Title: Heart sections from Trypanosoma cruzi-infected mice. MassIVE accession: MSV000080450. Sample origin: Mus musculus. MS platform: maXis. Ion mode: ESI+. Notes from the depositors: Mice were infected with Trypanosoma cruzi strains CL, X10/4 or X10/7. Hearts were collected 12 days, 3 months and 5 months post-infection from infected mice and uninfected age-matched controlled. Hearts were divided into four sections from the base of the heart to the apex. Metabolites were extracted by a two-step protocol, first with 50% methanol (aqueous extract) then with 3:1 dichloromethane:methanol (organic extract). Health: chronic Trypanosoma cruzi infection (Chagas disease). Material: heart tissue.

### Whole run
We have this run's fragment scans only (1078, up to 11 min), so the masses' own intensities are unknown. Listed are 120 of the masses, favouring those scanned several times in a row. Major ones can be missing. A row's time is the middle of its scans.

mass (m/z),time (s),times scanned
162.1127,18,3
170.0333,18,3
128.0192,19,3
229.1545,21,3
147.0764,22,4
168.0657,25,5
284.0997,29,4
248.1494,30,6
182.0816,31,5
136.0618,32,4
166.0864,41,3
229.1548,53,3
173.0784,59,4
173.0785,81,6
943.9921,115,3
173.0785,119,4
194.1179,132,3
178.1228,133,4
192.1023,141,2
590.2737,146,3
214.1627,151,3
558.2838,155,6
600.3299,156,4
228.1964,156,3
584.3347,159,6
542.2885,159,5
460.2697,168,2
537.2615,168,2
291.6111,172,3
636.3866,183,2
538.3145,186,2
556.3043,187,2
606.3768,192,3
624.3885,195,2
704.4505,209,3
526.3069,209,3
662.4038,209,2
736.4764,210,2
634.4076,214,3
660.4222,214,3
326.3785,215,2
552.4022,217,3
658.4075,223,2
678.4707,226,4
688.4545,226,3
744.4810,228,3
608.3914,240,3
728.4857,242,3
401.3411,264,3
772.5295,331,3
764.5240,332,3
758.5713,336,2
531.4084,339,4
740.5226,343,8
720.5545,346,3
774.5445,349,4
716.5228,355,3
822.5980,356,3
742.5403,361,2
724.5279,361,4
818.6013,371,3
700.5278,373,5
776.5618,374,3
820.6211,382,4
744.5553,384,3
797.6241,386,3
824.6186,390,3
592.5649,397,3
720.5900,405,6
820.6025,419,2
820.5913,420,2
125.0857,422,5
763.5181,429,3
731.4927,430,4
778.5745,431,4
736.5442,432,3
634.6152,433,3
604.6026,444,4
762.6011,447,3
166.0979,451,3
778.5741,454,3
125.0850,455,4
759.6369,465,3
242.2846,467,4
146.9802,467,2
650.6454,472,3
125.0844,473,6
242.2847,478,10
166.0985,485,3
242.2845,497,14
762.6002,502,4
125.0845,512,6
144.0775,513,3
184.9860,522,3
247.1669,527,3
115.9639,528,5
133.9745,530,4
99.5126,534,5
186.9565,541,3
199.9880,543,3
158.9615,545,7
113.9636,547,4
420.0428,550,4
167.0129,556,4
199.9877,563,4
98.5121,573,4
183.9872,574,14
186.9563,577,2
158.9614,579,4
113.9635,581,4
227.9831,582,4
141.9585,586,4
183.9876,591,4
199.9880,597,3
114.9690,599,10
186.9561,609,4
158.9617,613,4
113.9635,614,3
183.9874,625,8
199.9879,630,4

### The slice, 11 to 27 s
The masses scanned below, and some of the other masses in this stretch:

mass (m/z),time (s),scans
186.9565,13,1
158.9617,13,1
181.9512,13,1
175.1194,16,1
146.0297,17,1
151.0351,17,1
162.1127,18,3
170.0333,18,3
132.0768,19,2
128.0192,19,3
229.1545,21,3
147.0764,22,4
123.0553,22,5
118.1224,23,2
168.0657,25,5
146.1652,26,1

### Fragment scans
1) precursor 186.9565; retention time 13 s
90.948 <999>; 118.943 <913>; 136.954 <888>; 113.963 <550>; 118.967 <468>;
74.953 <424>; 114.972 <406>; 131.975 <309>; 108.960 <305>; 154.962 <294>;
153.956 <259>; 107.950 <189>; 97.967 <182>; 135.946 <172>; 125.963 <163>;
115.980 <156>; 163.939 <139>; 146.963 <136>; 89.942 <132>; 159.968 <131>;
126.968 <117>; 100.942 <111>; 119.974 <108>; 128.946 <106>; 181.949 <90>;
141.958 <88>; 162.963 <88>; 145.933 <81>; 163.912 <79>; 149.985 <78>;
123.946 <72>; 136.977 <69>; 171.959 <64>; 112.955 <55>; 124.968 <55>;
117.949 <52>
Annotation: Reads as inorganic or metal-containing ion. (p = 0.80)

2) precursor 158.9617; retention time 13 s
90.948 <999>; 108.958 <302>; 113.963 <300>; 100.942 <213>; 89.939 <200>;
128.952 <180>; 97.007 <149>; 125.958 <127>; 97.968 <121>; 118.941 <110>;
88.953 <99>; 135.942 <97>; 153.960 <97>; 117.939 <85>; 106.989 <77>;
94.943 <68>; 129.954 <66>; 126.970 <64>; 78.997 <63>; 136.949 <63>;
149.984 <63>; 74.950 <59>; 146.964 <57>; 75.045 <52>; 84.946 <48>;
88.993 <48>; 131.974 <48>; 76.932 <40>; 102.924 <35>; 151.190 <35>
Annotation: Reads as salt cluster ion. (p = 0.80)

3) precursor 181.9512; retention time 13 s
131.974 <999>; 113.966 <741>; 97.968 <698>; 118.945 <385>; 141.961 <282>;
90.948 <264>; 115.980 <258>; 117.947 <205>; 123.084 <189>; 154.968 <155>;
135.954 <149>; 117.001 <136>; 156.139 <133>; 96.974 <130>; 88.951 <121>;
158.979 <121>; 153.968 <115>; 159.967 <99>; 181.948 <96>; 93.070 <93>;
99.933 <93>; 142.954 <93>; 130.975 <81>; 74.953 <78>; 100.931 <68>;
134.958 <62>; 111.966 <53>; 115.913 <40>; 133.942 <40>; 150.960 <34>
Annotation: Reads as inorganic or metal-containing ion. A better scan would help confirm this. (p = 0.78)

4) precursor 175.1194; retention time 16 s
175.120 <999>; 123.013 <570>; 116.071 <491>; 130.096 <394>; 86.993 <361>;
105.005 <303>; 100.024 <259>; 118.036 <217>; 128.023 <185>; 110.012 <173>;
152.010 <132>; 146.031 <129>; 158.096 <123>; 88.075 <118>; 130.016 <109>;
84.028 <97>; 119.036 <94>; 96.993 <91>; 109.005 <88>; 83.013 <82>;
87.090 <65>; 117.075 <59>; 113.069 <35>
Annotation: Assigned ions: 130.096 C5H12N3O+, 116.071 C5H10NO2+, 113.069 C5H9N2O+, 88.075 C4H10NO+, 83.013 C4H3O2+. Ion formula probably C6H15N4O2+. Much of the strong signal is not assigned to this ion.

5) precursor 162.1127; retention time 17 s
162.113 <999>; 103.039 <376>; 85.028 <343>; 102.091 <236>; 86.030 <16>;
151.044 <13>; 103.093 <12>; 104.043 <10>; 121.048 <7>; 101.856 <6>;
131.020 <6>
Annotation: Composition C7H16NO3+; not identified further. (p = 1.00)

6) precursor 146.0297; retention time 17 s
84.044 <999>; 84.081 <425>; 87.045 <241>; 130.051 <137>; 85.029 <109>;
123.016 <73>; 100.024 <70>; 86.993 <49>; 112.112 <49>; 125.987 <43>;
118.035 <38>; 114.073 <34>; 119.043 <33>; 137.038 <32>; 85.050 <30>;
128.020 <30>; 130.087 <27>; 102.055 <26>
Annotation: Fragments with one fitting formula: 87.045 C4H7O2+.

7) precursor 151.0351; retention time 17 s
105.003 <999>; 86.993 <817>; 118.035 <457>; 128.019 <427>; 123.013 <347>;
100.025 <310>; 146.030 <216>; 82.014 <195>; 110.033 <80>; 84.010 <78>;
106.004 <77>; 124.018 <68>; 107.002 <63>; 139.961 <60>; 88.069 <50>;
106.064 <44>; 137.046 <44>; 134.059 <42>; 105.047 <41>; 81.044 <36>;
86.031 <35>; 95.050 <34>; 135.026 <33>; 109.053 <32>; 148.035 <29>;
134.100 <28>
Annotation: Probably not a sample metabolite as such: magnesium adduct ion, MgC5H7N2O2+. (p = 0.59)

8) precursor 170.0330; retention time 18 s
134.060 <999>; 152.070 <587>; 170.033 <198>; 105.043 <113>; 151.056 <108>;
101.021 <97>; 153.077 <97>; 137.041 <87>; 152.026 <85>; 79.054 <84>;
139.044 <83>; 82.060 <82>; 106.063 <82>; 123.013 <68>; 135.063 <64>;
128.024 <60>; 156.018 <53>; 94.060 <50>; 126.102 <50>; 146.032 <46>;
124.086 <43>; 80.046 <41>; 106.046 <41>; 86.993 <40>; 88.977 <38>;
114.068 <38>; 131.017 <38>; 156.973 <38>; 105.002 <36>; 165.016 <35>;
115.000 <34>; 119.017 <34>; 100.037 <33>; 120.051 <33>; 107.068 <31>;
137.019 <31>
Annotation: Ion formula probably C4H9KN3O2+. This ion alone may not settle the call. Much of the strong signal is not assigned to this ion.

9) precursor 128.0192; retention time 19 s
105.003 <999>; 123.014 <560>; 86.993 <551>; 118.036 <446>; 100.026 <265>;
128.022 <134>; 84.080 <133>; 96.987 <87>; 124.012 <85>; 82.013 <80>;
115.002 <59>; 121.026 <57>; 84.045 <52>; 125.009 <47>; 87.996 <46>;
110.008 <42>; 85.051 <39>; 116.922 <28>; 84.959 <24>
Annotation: Probably not a sample metabolite as such: magnesium adduct ion, MgC3H6NO3+. (p = 0.66)

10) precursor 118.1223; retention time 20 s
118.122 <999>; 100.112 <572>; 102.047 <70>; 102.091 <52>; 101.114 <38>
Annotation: Neutral losses: H2O to 100.112. Assigned product ions: 102.091 C5H12NO+, 100.112 C6H14N+. [M+H]+ of C6H15NO; best candidate, uncertain: N,N-Diethylethanolamine, CCN(CC)CCO. (p = 0.64).
Ranked candidates for C6H15NO [M+H]+: N,N-Diethylethanolamine, CCN(CC)CCO, p=0.64; other, p=0.36

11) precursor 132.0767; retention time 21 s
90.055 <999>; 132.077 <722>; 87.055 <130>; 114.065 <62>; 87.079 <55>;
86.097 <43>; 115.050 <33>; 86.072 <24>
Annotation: Fragments: 115.050 C4H7N2O2+, 114.065 C4H8N3O+, 90.055 C3H8NO2+, 87.055 C3H7N2O+. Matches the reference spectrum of Creatine. Formula C4H9N3O2, ion [M+H]+, structure C(=N)(N)N(C)CC(=O)O. Belongs to Organic acids and derivatives / Carboxylic acids and derivatives.

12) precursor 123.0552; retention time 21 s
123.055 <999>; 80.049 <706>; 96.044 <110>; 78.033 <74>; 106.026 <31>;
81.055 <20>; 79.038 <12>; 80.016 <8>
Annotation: Fragment formulas: 96.044 C5H6NO+, 80.049 C5H6N+, 78.033 C5H4N+. Composition C6H7N2O+; not identified further. (p = 1.00) Class: Pyridines and derivatives.

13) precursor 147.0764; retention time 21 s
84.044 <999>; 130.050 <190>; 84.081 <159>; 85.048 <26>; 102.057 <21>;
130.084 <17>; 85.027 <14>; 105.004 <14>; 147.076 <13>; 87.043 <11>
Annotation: Fragment formulas: 130.050 C5H8NO3+, 85.027 C4H5O2+, 84.044 C4H6NO+. Putatively Glutamine (C5H10N2O3, [M+H]+): N=C(O)CCC(N)C(=O)O. Belongs to Organic acids and derivatives / Carboxylic acids and derivatives.

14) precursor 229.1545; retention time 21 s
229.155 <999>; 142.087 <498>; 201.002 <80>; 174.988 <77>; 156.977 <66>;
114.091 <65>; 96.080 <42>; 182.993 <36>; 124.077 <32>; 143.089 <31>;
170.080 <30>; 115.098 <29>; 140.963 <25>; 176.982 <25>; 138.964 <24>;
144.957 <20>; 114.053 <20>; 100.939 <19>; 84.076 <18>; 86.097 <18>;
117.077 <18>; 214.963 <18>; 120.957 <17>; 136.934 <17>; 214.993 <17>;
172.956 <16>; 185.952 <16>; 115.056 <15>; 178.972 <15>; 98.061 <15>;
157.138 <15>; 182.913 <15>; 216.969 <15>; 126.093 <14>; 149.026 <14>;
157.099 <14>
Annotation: Assigned product ions: 142.087 C7H12NO2+, 124.077 C7H10NO+, 114.091 C6H12NO+, 96.080 C6H10N+. Ion formula probably C11H21N2O3+. (p = 0.53)

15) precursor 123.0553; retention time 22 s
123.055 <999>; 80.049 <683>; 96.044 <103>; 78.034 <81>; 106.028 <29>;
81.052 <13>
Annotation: Composition C6H7N2O+; not identified further. (p = 1.00) Class: Pyridines and derivatives.

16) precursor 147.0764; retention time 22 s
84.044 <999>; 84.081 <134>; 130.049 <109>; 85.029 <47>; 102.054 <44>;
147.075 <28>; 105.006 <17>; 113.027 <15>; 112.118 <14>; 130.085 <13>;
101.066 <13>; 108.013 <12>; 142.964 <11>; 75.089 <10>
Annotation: Glutamine, C5H10N2O3, [M+H]+, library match (level 2). SMILES N=C(O)CCC(N)C(=O)O. Belongs to Organic acids and derivatives / Carboxylic acids and derivatives.

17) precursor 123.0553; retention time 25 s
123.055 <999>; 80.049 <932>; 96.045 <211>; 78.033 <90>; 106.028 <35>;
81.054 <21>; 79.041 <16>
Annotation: Composition C6H7N2O+; not identified further. (p = 1.00) Class: Pyridines and derivatives.

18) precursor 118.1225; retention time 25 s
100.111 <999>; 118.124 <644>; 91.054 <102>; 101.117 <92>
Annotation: C6H16NO+; most likely C6H15NO as [M+H]+. No structure assigned. (p = 0.98).
Ranked candidates for C6H15NO [M+H]+: N,N-Diethylethanolamine, CCN(CC)CCO, p=0.34; 6-aminohexan-2-ol, CC(O)CCCCN, p=0.03; other, p=0.63

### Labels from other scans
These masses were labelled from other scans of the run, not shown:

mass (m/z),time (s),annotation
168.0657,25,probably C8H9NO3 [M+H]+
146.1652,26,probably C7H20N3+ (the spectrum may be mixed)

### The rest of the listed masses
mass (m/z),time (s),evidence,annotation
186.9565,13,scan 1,probably an inorganic or metal-containing ion
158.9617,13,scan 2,probably a salt cluster ion
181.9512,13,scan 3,probably an inorganic or metal-containing ion
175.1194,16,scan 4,tentatively C6H15N4O2+ (the spectrum may be mixed)
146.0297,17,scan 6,unlabelled
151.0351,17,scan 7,probably a magnesium adduct ion
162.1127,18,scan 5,C7H16NO3+
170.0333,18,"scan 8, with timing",probably [M+K]+ of the molecule that gives 132.0768 (putatively Creatine)
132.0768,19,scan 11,"putatively Creatine, C4H9N3O2 [M+H]+"
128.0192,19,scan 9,probably a magnesium adduct ion
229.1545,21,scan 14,tentatively C11H21N2O3+
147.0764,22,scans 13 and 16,"putatively Glutamine, C5H10N2O3 [M+H]+"
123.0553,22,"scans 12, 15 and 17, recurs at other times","C6H7N2O+ (perhaps background, or a peak's tail)"
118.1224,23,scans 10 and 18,"tentatively N,N-Diethylethanolamine, C6H15NO [M+H]+, usually a lab contaminant"

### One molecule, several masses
- At 19 s, 2 masses probably come from one molecule, putatively Creatine (C4H9N3O2): 132.0768 [M+H]+ and 170.0333 [M+K]+.